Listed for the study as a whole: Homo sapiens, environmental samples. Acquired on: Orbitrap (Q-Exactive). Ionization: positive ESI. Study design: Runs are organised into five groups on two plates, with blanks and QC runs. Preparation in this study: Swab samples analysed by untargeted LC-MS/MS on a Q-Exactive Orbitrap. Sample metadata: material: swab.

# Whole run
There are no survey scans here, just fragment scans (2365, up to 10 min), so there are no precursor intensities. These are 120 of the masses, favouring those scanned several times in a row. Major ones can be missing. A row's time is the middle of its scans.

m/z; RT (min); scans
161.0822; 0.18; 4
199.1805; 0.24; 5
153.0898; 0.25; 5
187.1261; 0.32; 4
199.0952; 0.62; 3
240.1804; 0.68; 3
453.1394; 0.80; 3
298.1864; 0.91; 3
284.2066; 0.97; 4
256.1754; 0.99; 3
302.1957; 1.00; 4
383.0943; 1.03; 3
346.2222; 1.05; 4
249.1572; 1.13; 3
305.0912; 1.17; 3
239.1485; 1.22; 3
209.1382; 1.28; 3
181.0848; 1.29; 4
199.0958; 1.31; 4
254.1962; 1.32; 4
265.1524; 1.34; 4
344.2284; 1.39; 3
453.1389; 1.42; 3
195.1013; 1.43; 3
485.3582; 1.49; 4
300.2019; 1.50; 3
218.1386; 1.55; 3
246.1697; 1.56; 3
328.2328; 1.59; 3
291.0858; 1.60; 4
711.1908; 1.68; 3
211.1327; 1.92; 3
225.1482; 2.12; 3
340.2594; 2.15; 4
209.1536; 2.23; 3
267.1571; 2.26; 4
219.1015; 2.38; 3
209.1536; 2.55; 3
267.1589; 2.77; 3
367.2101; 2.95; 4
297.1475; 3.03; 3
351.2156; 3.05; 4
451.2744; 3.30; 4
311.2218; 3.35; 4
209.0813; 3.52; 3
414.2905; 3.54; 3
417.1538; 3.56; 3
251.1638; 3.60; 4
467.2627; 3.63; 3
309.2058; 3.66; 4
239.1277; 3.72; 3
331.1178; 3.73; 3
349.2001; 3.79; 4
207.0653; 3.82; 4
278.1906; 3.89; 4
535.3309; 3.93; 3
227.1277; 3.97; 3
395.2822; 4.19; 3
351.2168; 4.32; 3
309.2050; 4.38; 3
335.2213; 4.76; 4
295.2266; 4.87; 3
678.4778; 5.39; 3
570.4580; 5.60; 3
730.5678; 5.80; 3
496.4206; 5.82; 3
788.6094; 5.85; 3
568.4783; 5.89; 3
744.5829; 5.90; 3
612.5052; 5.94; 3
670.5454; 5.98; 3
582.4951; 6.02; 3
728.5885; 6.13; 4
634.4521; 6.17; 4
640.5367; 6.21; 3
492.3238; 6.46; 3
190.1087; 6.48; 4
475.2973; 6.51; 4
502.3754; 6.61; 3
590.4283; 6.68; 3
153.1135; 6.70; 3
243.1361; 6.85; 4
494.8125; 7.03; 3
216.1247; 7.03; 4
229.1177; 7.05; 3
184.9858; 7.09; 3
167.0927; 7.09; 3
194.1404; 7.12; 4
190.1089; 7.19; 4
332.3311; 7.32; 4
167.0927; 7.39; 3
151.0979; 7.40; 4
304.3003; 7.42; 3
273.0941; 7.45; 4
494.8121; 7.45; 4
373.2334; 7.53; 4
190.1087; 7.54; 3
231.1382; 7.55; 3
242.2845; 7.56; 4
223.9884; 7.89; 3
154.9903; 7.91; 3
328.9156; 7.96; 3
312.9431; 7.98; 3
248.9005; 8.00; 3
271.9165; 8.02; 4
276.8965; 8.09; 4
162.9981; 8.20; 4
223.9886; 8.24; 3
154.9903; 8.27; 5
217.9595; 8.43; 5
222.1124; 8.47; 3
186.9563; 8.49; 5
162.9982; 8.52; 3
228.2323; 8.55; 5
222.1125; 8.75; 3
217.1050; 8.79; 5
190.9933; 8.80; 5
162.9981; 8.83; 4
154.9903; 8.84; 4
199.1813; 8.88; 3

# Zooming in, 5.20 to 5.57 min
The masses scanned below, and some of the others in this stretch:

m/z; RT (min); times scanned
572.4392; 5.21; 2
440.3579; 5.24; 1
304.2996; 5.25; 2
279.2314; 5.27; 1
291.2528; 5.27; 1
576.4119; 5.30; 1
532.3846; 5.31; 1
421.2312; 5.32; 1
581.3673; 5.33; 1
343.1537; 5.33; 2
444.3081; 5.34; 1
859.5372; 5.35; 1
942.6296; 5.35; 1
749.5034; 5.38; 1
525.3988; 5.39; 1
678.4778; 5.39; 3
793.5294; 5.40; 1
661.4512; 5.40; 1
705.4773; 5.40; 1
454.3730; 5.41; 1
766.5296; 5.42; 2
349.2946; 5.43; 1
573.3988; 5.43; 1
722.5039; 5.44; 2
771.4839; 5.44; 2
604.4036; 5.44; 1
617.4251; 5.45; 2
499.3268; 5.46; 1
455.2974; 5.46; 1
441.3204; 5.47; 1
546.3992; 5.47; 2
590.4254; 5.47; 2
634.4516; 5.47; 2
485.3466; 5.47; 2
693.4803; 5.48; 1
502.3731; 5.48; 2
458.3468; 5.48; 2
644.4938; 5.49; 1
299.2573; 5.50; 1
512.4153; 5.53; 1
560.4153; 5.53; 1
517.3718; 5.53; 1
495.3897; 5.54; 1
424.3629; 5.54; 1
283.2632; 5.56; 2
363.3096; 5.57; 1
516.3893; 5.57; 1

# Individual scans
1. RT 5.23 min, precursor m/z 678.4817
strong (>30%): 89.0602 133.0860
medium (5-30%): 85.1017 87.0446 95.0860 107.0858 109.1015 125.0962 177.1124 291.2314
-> Tentatively CCCCCCCCCc1ccc(OCCOCCOCCOCCOCCOCCOCCOCCOCCOCCO)cc1 or a related isomer (C35H64O11, [M+NH4]+).
Peak formulas, by exact mass:
  291.2314: C19H31O2+
  177.1124: C8H17O4+
  133.0860: C6H13O3+
  125.0962: C8H13O+
  109.1015: C8H13+
  107.0858: C8H11+
  95.0860: C7H11+
  89.0602: C4H9O2+
  87.0446: C4H7O2+
  85.1017: C6H13+
Structure candidates for C35H64O11 [M+NH4]+, most likely first:
  CCCCCCCCCc1ccc(OCCOCCOCCOCCOCCOCCOCCOCCOCCOCCO)cc1: 0.16
  CCCCCCC(C)(C)c1ccc(OCCOCCOCCOCCOCCOCCOCCOCCOCCOCCO)cc1: 0.14
  CC(C)CC(C)CC(C)c1ccc(OCCOCCOCCOCCOCCOCCOCCOCCOCCOCCO)cc1: 0.06
  other: 0.64

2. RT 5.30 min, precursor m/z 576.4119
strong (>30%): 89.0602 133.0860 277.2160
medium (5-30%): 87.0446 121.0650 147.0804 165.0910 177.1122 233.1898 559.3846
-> [M+NH4]+ of C30H54O9; best candidate, uncertain: Anapoe-X-114, CC(C)(C)CC(C)(C)c1ccc(OCCOCCOCCOCCOCCOCCOCCOCCO)cc1.
Peak formulas, by exact mass:
  559.3846: C30H55O9+ loss of NH3
  277.2160: C18H29O2+
  233.1898: C16H25O+
  177.1122: C8H17O4+
  165.0910: C10H13O2+
  147.0804: C10H11O+
  133.0860: C6H13O3+
  121.0650: C8H9O+
  89.0602: C4H9O2+
  87.0446: C4H7O2+
Structure candidates for C30H54O9 [M+NH4]+, most likely first:
  Anapoe-X-114, CC(C)(C)CC(C)(C)c1ccc(OCCOCCOCCOCCOCCOCCOCCOCCO)cc1: 0.52
  CCCCCCCCc1ccc(OCCOCCOCCOCCOCCOCCOCCOCCO)cc1: 0.11
  other: 0.37

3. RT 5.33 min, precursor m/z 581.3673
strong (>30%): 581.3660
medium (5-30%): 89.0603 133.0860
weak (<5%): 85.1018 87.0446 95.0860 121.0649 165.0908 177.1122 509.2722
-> Comes out with scan 2, and together they fit one molecule, C30H54O9, as [M+NH4]+ there and [M+Na]+ here. That would make the ion C30H54NaO9+.
Peak formulas, by exact mass:
  581.3660: precursor
  509.2722: C25H42NaO9+ loss of C5H12
  177.1122: C8H17O4+
  165.0908: C10H13O2+
  133.0860: C6H13O3+
  121.0649: C8H9O+
  95.0860: C7H11+
  89.0603: C4H9O2+
  87.0446: C4H7O2+
  85.1018: C6H13+

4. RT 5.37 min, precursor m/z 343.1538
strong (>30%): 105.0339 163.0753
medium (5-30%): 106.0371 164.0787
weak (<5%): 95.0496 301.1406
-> [M+H]+ of C20H22O5; best candidate, uncertain: Di(propylene glycol) dibenzoate, CC(COCC(C)OC(=O)c1ccccc1)OC(=O)c1ccccc1. Class: Benzene and substituted derivatives.
Peak formulas, by exact mass:
  163.0753: C10H11O2+ loss of C10H12O3
  105.0339: C7H5O+
Structure candidates for C20H22O5 [M+H]+, most likely first:
  Di(propylene glycol) dibenzoate, CC(COCC(C)OC(=O)c1ccccc1)OC(=O)c1ccccc1: 0.68
  2-(2-benzoyloxypropoxy)propyl benzoate, CC(COC(=O)c1ccccc1)OCC(C)OC(=O)c1ccccc1: 0.09
  3-(3-benzoyloxypropoxy)propyl benzoate, O=C(OCCCOCCCOC(=O)c1ccccc1)c1ccccc1: 0.08
  2-(1-benzoyloxypropan-2-yloxy)propyl benzoate, CC(COC(=O)c1ccccc1)OC(C)COC(=O)c1ccccc1: 0.08
  other: 0.07

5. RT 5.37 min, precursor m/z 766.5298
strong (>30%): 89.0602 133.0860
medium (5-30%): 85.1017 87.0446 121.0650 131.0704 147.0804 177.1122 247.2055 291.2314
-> Tentatively CCCCCCCCCc1ccc(OCCOCCOCCOCCOCCOCCOCCOCCOCCOCCOCCOCCO)cc1 or a related isomer (C39H72O13, [M+NH4]+).
Peak formulas, by exact mass:
  291.2314: C19H31O2+
  247.2055: C17H27O+
  177.1122: C8H17O4+
  147.0804: C10H11O+
  133.0860: C6H13O3+
  131.0704: C6H11O3+
  121.0650: C8H9O+
  89.0602: C4H9O2+
  87.0446: C4H7O2+
  85.1017: C6H13+
Structure candidates for C39H72O13 [M+NH4]+, most likely first:
  CCCCCCCCCc1ccc(OCCOCCOCCOCCOCCOCCOCCOCCOCCOCCOCCOCCO)cc1: 0.33
  CCCCCCC(C)(C)c1ccc(OCCOCCOCCOCCOCCOCCOCCOCCOCCOCCOCCOCCO)cc1: 0.04
  other: 0.63

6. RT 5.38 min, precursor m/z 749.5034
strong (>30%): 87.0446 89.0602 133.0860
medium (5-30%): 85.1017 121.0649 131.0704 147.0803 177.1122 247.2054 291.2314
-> Comes out with scan 5, and together they fit one molecule, C39H72O13, as [M+NH4]+ there and [M+H]+ here. Tentatively CCCCCCCCCc1ccc(OCCOCCOCCOCCOCCOCCOCCOCCOCCOCCOCCOCCO)cc1 or a related isomer (C39H72O13, [M+H]+).
Peak formulas, by exact mass:
  291.2314: C19H31O2+
  247.2054: C17H27O+
  177.1122: C8H17O4+
  147.0803: C10H11O+
  133.0860: C6H13O3+
  131.0704: C6H11O3+
  121.0649: C8H9O+
  89.0602: C4H9O2+
  87.0446: C4H7O2+
  85.1017: C6H13+
Structure candidates for C39H72O13 [M+H]+, most likely first:
  CCCCCCCCCc1ccc(OCCOCCOCCOCCOCCOCCOCCOCCOCCOCCOCCOCCO)cc1: 0.38
  other: 0.62

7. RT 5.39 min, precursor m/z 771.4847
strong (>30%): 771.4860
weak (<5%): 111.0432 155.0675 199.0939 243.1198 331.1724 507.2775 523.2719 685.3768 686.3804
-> Appears at about the same time as scan 5, and the two masses fit one molecule, C39H72O13, as [M+NH4]+ there and [M+Na]+ here. Tentatively CCCCCCCCCc1ccc(OCCOCCOCCOCCOCCOCCOCCOCCOCCOCCOCCOCCO)cc1 or a related isomer (C39H72O13, [M+Na]+). Another ion of the same compound would help confirm this.
Peak formulas, by exact mass:
  771.4860: precursor
  685.3768: C33H58NaO13+ loss of C6H14
  523.2719: C22H44NaO12+
  507.2775: C22H44NaO11+
  331.1724: C14H28NaO7+
  243.1198: C10H20NaO5+
  199.0939: C8H16NaO4+
  155.0675: C6H12NaO3+

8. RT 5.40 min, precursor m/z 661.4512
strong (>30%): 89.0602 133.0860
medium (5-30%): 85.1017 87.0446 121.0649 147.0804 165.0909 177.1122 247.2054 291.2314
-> Elutes with scan 1, and together they fit one molecule, C35H64O11, as [M+NH4]+ there and [M+H]+ here. Tentatively CCCCCCCCCc1ccc(OCCOCCOCCOCCOCCOCCOCCOCCOCCOCCO)cc1 or a related isomer (C35H64O11, [M+H]+).
Peak formulas, by exact mass:
  291.2314: C19H31O2+
  247.2054: C17H27O+
  177.1122: C8H17O4+
  165.0909: C10H13O2+
  147.0804: C10H11O+
  133.0860: C6H13O3+
  121.0649: C8H9O+
  89.0602: C4H9O2+
  87.0446: C4H7O2+
  85.1017: C6H13+
Structure candidates for C35H64O11 [M+H]+, most likely first:
  CCCCCCCCCc1ccc(OCCOCCOCCOCCOCCOCCOCCOCCOCCOCCO)cc1: 0.28
  CC(C)C(C)CC(C)(C)c1ccc(OCCOCCOCCOCCOCCOCCOCCOCCOCCOCCO)cc1: 0.07
  CCCCCCC(C)(C)c1ccc(OCCOCCOCCOCCOCCOCCOCCOCCOCCOCCO)cc1: 0.03
  CCC(C)CCC(CC)c1ccc(OCCOCCOCCOCCOCCOCCOCCOCCOCCOCCO)cc1: 0.03
  CC(C)CCCCCCc1ccc(OCCOCCOCCOCCOCCOCCOCCOCCOCCOCCO)cc1: 0.03
  other: 0.56

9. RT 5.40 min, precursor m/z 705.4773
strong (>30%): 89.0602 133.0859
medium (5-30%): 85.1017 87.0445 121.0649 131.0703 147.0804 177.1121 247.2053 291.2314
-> Tentatively CCCCCCCCCc1ccc(OCCOCCOCCOCCOCCOCCOCCOCCOCCOCCOCCO)cc1 or a related isomer (C37H68O12, [M+H]+). Class: Phenol ethers.
Peak formulas, by exact mass:
  291.2314: C19H31O2+
  247.2053: C17H27O+
  177.1121: C8H17O4+
  147.0804: C10H11O+
  133.0859: C6H13O3+
  131.0703: C6H11O3+
  121.0649: C8H9O+
  89.0602: C4H9O2+
  87.0445: C4H7O2+
  85.1017: C6H13+
Structure candidates for C37H68O12 [M+H]+, most likely first:
  CCCCCCCCCc1ccc(OCCOCCOCCOCCOCCOCCOCCOCCOCCOCCOCCO)cc1: 0.38
  CCCCCCC(C)(C)c1ccc(OCCOCCOCCOCCOCCOCCOCCOCCOCCOCCOCCO)cc1: 0.04
  CCC(C)CCC(CC)c1ccc(OCCOCCOCCOCCOCCOCCOCCOCCOCCOCCOCCO)cc1: 0.03
  other: 0.55

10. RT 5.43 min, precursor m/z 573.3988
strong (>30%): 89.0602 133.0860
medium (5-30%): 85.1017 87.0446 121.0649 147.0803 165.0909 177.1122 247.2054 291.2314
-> Tentatively CCCCCCCCCc1ccc(OCCOCCOCCOCCOCCOCCOCCOCCO)cc1 or a related isomer (C31H56O9, [M+H]+). Class: Phenol ethers.
Peak formulas, by exact mass:
  291.2314: C19H31O2+
  247.2054: C17H27O+
  165.0909: C10H13O2+
  147.0803: C10H11O+
  121.0649: C8H9O+
  87.0446: C4H7O2+
  85.1017: C6H13+
Structure candidates for C31H56O9 [M+H]+, most likely first:
  CCCCCCCCCc1ccc(OCCOCCOCCOCCOCCOCCOCCOCCO)cc1: 0.25
  CCCCCCC(C)(C)c1ccc(OCCOCCOCCOCCOCCOCCOCCOCCO)cc1: 0.06
  CCC(C)CCC(CC)c1ccc(OCCOCCOCCOCCOCCOCCOCCOCCO)cc1: 0.03
  other: 0.66

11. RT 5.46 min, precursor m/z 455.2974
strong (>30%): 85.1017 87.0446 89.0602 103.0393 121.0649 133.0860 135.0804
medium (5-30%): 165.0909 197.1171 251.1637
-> Tentatively CCCCCCCCCc1ccc(OCCOCCOCCOCCOCC(=O)O)cc1 or a related isomer (C25H42O7, [M+H]+).
Peak formulas, by exact mass:
  251.1637: C15H23O3+
  197.1171: C11H17O3+
  165.0909: C10H13O2+
  135.0804: C9H11O+
  121.0649: C8H9O+
  103.0393: C4H7O3+
  87.0446: C4H7O2+
  85.1017: C6H13+
Structure candidates for C25H42O7 [M+H]+, most likely first:
  CCCCCCCCCc1ccc(OCCOCCOCCOCCOCC(=O)O)cc1: 0.43
  CCC(C)CCC(CC)c1ccc(OCCOCCOCCOCCOCC(=O)O)cc1: 0.07
  other: 0.50

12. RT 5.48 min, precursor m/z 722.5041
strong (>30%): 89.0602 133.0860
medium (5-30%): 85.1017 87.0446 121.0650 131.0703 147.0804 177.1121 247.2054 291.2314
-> Comes out with scan 9, and the two masses fit one molecule, C37H68O12, as [M+H]+ there and [M+NH4]+ here. Tentatively CCCCCCCCCc1ccc(OCCOCCOCCOCCOCCOCCOCCOCCOCCOCCOCCO)cc1 or a related isomer (C37H68O12, [M+NH4]+). Class: Phenol ethers.
Peak formulas, by exact mass:
  291.2314: C19H31O2+
  247.2054: C17H27O+
  177.1121: C8H17O4+
  147.0804: C10H11O+
  133.0860: C6H13O3+
  131.0703: C6H11O3+
  121.0650: C8H9O+
  89.0602: C4H9O2+
  87.0446: C4H7O2+
  85.1017: C6H13+
Structure candidates for C37H68O12 [M+NH4]+, most likely first:
  CCCCCCCCCc1ccc(OCCOCCOCCOCCOCCOCCOCCOCCOCCOCCOCCO)cc1: 0.34
  CCCCCCC(C)(C)c1ccc(OCCOCCOCCOCCOCCOCCOCCOCCOCCOCCOCCO)cc1: 0.09
  CCC(C)CCC(CC)c1ccc(OCCOCCOCCOCCOCCOCCOCCOCCOCCOCCOCCO)cc1: 0.04
  other: 0.53

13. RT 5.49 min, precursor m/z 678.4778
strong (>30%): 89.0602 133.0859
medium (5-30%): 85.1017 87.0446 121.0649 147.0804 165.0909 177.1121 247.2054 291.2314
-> Tentatively CCCCCCCCCc1ccc(OCCOCCOCCOCCOCCOCCOCCOCCOCCOCCO)cc1 or a related isomer (C35H64O11, [M+NH4]+). Class: Phenol ethers.
Peak formulas, by exact mass:
  291.2314: C19H31O2+
  247.2054: C17H27O+
  177.1121: C8H17O4+
  165.0909: C10H13O2+
  147.0804: C10H11O+
  133.0859: C6H13O3+
  121.0649: C8H9O+
  89.0602: C4H9O2+
  87.0446: C4H7O2+
  85.1017: C6H13+
Structure candidates for C35H64O11 [M+NH4]+, most likely first:
  CCCCCCCCCc1ccc(OCCOCCOCCOCCOCCOCCOCCOCCOCCOCCO)cc1: 0.18
  CCCCCCC(C)(C)c1ccc(OCCOCCOCCOCCOCCOCCOCCOCCOCCOCCO)cc1: 0.14
  CC(C)CC(C)CC(C)c1ccc(OCCOCCOCCOCCOCCOCCOCCOCCOCCOCCO)cc1: 0.06
  other: 0.62

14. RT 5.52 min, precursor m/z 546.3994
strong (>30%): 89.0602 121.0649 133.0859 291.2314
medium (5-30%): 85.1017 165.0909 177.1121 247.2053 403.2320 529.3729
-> Tentatively CCCCCCCCCc1ccc(OCCOCCOCCOCCOCCOCCOCCO)cc1 or a related isomer (C29H52O8, [M+NH4]+). Class: Benzene and substituted derivatives.
Peak formulas, by exact mass:
  529.3729: C29H53O8+ loss of NH3
  403.2320: C20H35O8+ loss of C9H21N
  291.2314: C19H31O2+
  247.2053: C17H27O+
  165.0909: C10H13O2+
  121.0649: C8H9O+
  85.1017: C6H13+
Structure candidates for C29H52O8 [M+NH4]+, most likely first:
  CCCCCCCCCc1ccc(OCCOCCOCCOCCOCCOCCOCCO)cc1: 0.22
  CCCCCCC(C)(C)c1ccc(OCCOCCOCCOCCOCCOCCOCCO)cc1: 0.18
  other: 0.60

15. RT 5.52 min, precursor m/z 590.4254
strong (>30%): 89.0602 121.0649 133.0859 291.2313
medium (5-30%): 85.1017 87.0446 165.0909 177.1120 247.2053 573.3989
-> Elutes with scan 10, and together they fit one molecule, C31H56O9, as [M+H]+ there and [M+NH4]+ here. Tentatively CCCCCCCCCc1ccc(OCCOCCOCCOCCOCCOCCOCCOCCO)cc1 or a related isomer (C31H56O9, [M+NH4]+). Class: Phenol ethers.
Peak formulas, by exact mass:
  573.3989: C31H57O9+ loss of NH3
  291.2313: C19H31O2+
  247.2053: C17H27O+
  165.0909: C10H13O2+
  121.0649: C8H9O+
  87.0446: C4H7O2+
  85.1017: C6H13+
Structure candidates for C31H56O9 [M+NH4]+, most likely first:
  CCCCCCCCCc1ccc(OCCOCCOCCOCCOCCOCCOCCOCCO)cc1: 0.30
  CCCCCCC(C)(C)c1ccc(OCCOCCOCCOCCOCCOCCOCCOCCO)cc1: 0.20
  other: 0.50

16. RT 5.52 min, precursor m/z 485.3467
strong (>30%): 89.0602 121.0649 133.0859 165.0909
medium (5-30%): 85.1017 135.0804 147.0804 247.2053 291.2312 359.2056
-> Tentatively CCCCCCCCCc1ccc(OCCOCCOCCOCCOCCOCCO)cc1 or a related isomer (C27H48O7, [M+H]+).
Peak formulas, by exact mass:
  359.2056: C18H31O7+ loss of C9H18
  291.2312: C19H31O2+ loss of C8H18O5
  247.2053: C17H27O+
  165.0909: C10H13O2+
  147.0804: C10H11O+
  135.0804: C9H11O+
  121.0649: C8H9O+
  85.1017: C6H13+
Structure candidates for C27H48O7 [M+H]+, most likely first:
  CCCCCCCCCc1ccc(OCCOCCOCCOCCOCCOCCO)cc1: 0.12
  CCCCCCC(C)(C)c1ccc(OCCOCCOCCOCCOCCOCCO)cc1: 0.12
  other: 0.76

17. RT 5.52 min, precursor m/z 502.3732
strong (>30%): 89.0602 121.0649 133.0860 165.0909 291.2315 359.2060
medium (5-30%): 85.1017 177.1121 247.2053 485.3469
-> Appears at about the same time as scan 16, and together they fit one molecule, C27H48O7, as [M+H]+ there and [M+NH4]+ here. That would make the ion C27H52NO7+.
Peak formulas, by exact mass:
  485.3469: C27H49O7+ loss of NH3
  359.2060: C18H31O7+ loss of C9H21N
  247.2053: C17H27O+
  165.0909: C10H13O2+
  121.0649: C8H9O+
  85.1017: C6H13+
Structure candidates for C27H48O7 [M+NH4]+, most likely first:
  CCCCCCC(C)(C)c1ccc(OCCOCCOCCOCCOCCOCCO)cc1: 0.21
  CCCCCCCCCc1ccc(OCCOCCOCCOCCOCCOCCO)cc1: 0.14
  other: 0.65

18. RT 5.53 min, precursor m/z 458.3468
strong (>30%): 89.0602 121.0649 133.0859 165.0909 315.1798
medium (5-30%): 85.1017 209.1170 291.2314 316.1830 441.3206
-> Likely formula C25H44O6 ([M+NH4]+, ion C25H48NO6+). Class: Benzene and substituted derivatives.
Peak formulas, by exact mass:
  441.3206: C25H45O6+ loss of NH3
  315.1798: C16H27O6+ loss of C9H21N
  209.1170: C12H17O3+
  165.0909: C10H13O2+
  121.0649: C8H9O+
  85.1017: C6H13+
Structure candidates for C25H44O6 [M+NH4]+, most likely first:
  CCCCCCC(C)(C)c1ccc(OCCOCCOCCOCCOCCO)cc1: 0.28
  CCCCCCCCCc1ccc(OCCOCCOCCOCCOCCO)cc1: 0.14
  other: 0.58

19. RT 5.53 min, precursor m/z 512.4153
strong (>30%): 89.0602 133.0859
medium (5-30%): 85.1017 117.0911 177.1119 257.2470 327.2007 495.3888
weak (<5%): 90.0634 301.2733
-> [M+NH4]+ of C26H54O8; probably Dodecylheptaglycol, CCCCCCCCCCCCOCCOCCOCCOCCOCCOCCOCCO or a near isomer. Class: Organooxygen compounds.
Peak formulas, by exact mass:
  495.3888: C26H55O8+ loss of NH3
  327.2007: C14H31O8+ loss of C12H27N
  257.2470: C16H33O2+
  177.1119: C8H17O4+
  133.0859: C6H13O3+
  117.0911: C6H13O2+
  89.0602: C4H9O2+
  85.1017: C6H13+

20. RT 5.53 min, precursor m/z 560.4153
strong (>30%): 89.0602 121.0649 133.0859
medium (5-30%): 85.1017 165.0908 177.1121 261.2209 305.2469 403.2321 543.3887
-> Ion formula C30H58NO8+; adduct and structure open.
Peak formulas, by exact mass:
  543.3887: C30H55O8+ loss of NH3
  403.2321: C20H35O8+ loss of C10H23N
  305.2469: C20H33O2+
  261.2209: C18H29O+
  165.0908: C10H13O2+
  121.0649: C8H9O+
  85.1017: C6H13+

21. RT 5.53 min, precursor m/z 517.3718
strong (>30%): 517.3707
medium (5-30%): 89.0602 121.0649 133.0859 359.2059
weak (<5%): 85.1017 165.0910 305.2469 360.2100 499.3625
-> Appears at about the same time as scan 19, and together they fit one molecule, C26H54O8, as [M+NH4]+ there and [M+Na]+ here. So this ion is probably C26H54NaO8+.
Peak formulas, by exact mass:
  517.3707: precursor
  499.3625: C26H52NaO7+ loss of H2O
  359.2059: C16H32NaO7+ loss of C10H22O
  165.0910: C10H13O2+
  133.0859: C6H13O3+
  121.0649: C8H9O+
  89.0602: C4H9O2+
  85.1017: C6H13+

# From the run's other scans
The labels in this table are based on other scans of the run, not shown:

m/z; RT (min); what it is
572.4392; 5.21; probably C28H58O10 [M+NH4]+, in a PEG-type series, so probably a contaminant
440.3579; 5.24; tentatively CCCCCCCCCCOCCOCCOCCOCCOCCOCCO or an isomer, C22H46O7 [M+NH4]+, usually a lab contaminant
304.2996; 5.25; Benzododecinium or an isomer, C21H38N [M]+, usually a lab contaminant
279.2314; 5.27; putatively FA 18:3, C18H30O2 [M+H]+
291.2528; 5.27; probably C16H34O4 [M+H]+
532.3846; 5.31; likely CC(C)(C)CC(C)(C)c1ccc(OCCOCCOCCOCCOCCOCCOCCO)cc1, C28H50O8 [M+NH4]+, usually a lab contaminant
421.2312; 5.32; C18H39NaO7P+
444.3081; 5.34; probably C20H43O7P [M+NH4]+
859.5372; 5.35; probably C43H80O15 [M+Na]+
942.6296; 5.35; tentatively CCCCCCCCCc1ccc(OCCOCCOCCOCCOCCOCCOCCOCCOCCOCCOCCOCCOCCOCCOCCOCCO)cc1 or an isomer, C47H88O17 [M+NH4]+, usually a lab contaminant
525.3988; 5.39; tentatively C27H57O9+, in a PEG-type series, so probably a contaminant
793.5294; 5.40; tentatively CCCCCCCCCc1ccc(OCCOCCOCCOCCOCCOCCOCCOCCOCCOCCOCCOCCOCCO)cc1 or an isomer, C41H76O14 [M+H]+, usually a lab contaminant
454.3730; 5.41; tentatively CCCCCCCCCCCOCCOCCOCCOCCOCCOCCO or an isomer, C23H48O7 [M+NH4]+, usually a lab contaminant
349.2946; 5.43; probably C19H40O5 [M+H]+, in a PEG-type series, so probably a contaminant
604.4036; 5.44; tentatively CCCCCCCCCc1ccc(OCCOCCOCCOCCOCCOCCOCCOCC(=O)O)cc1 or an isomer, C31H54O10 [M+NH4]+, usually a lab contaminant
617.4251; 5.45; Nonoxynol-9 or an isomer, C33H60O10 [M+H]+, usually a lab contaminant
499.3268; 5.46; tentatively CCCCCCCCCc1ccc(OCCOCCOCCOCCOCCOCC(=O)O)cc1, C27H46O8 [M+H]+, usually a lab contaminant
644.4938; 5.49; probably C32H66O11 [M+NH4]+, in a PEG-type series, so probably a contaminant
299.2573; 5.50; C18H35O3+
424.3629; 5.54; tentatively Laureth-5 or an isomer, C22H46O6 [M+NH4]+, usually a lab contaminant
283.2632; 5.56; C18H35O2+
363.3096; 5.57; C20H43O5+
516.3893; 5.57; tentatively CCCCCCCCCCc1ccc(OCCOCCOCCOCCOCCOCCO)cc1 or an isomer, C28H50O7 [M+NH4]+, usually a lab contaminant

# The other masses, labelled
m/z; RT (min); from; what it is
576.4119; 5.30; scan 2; tentatively Anapoe-X-114, C30H54O9 [M+NH4]+, usually a lab contaminant
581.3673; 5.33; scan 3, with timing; probably [M+Na]+ of the molecule that gives 576.4119 (tentatively Anapoe-X-114), usually a lab contaminant
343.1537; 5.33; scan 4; tentatively Di(propylene glycol) dibenzoate, C20H22O5 [M+H]+, usually a lab contaminant
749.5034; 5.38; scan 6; tentatively CCCCCCCCCc1ccc(OCCOCCOCCOCCOCCOCCOCCOCCOCCOCCOCCOCCO)cc1 or an isomer, C39H72O13 [M+H]+, usually a lab contaminant
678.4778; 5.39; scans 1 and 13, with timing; probably [M+NH4]+ of the molecule that gives 661.4512 (C35H64O11), usually a lab contaminant
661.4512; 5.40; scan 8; tentatively CCCCCCCCCc1ccc(OCCOCCOCCOCCOCCOCCOCCOCCOCCOCCO)cc1 or an isomer, C35H64O11 [M+H]+, usually a lab contaminant
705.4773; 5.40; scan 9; tentatively CCCCCCCCCc1ccc(OCCOCCOCCOCCOCCOCCOCCOCCOCCOCCOCCO)cc1 or an isomer, C37H68O12 [M+H]+, usually a lab contaminant
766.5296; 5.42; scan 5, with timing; probably [M+NH4]+ of the molecule that gives 749.5034 (C39H72O13), usually a lab contaminant
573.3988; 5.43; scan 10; tentatively CCCCCCCCCc1ccc(OCCOCCOCCOCCOCCOCCOCCOCCO)cc1 or an isomer, C31H56O9 [M+H]+, usually a lab contaminant
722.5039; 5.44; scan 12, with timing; probably [M+NH4]+ of the molecule that gives 705.4773 (C37H68O12), usually a lab contaminant
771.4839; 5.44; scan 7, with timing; probably [M+Na]+ of the molecule that gives 749.5034 (C39H72O13), usually a lab contaminant
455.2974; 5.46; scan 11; tentatively CCCCCCCCCc1ccc(OCCOCCOCCOCCOCC(=O)O)cc1 or an isomer, C25H42O7 [M+H]+, usually a lab contaminant
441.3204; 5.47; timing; probably [M+H]+ of the molecule that gives 458.3468 (C25H44O6), in a PEG-type series, so probably a contaminant
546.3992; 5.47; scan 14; tentatively CCCCCCCCCc1ccc(OCCOCCOCCOCCOCCOCCOCCO)cc1 or an isomer, C29H52O8 [M+NH4]+, usually a lab contaminant
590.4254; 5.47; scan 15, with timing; probably [M+NH4]+ of the molecule that gives 573.3988 (tentatively CCCCCCCCCc1ccc(OCCOCCOCCOCCOCCOCCOCCOCCO)cc1 or an isomer), usually a lab contaminant
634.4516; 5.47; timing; probably [M+NH4]+ of the molecule that gives 617.4251 (Nonoxynol-9 or an isomer), usually a lab contaminant
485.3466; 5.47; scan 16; tentatively CCCCCCCCCc1ccc(OCCOCCOCCOCCOCCOCCO)cc1 or an isomer, C27H48O7 [M+H]+, usually a lab contaminant
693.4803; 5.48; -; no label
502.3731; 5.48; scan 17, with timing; probably [M+NH4]+ of the molecule that gives 485.3466 (tentatively CCCCCCCCCc1ccc(OCCOCCOCCOCCOCCOCCO)cc1 or an isomer), usually a lab contaminant
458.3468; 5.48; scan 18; probably C25H44O6 [M+NH4]+, in a PEG-type series, so probably a contaminant
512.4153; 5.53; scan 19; likely Dodecylheptaglycol or an isomer, C26H54O8 [M+NH4]+, usually a lab contaminant
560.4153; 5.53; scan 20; C30H58NO8+
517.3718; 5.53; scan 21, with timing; probably [M+Na]+ of the molecule that gives 512.4153 (likely Dodecylheptaglycol or an isomer), usually a lab contaminant
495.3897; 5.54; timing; probably [M+H]+ of the molecule that gives 512.4153 (likely Dodecylheptaglycol or an isomer), usually a lab contaminant

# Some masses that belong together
- At 5.30 min, 2 masses probably come from one molecule, tentatively Anapoe-X-114 (C30H54O9), usually a lab contaminant: 576.4119 [M+NH4]+ and 581.3673 [M+Na]+.
- At 5.38 min, 3 masses probably come from one molecule, tentatively CCCCCCCCCc1ccc(OCCOCCOCCOCCOCCOCCOCCOCCOCCOCCOCCOCCO)cc1 or an isomer (C39H72O13), usually a lab contaminant: 749.5034 [M+H]+, 771.4839 [M+Na]+ and 766.5296 [M+NH4]+.
- At 5.40 min, 2 masses probably come from one molecule, tentatively CCCCCCCCCc1ccc(OCCOCCOCCOCCOCCOCCOCCOCCOCCOCCO)cc1 or an isomer (C35H64O11), usually a lab contaminant: 661.4512 [M+H]+ and 678.4778 [M+NH4]+.
- At 5.40 min, 2 masses probably come from one molecule, tentatively CCCCCCCCCc1ccc(OCCOCCOCCOCCOCCOCCOCCOCCOCCOCCOCCO)cc1 or an isomer (C37H68O12), usually a lab contaminant: 705.4773 [M+H]+ and 722.5039 [M+NH4]+.
- At 5.43 min, 2 masses probably come from one molecule, tentatively CCCCCCCCCc1ccc(OCCOCCOCCOCCOCCOCCOCCOCCO)cc1 or an isomer (C31H56O9), usually a lab contaminant: 573.3988 [M+H]+ and 590.4254 [M+NH4]+.
- At 5.45 min, 2 masses probably come from one molecule, Nonoxynol-9 or an isomer (C33H60O10), usually a lab contaminant: 617.4251 [M+H]+ and 634.4516 [M+NH4]+.
- At 5.47 min, 2 masses probably come from one molecule, tentatively CCCCCCCCCc1ccc(OCCOCCOCCOCCOCCOCCO)cc1 or an isomer (C27H48O7), usually a lab contaminant: 485.3466 [M+H]+ and 502.3731 [M+NH4]+.
- At 5.48 min, 2 masses probably come from one molecule, C25H44O6, in a PEG-type series, so probably a contaminant: 458.3468 [M+NH4]+ and 441.3204 [M+H]+.
- At 5.53 min, 3 masses probably come from one molecule, likely Dodecylheptaglycol or an isomer (C26H54O8), usually a lab contaminant: 512.4153 [M+NH4]+, 495.3897 [M+H]+ and 517.3718 [M+Na]+.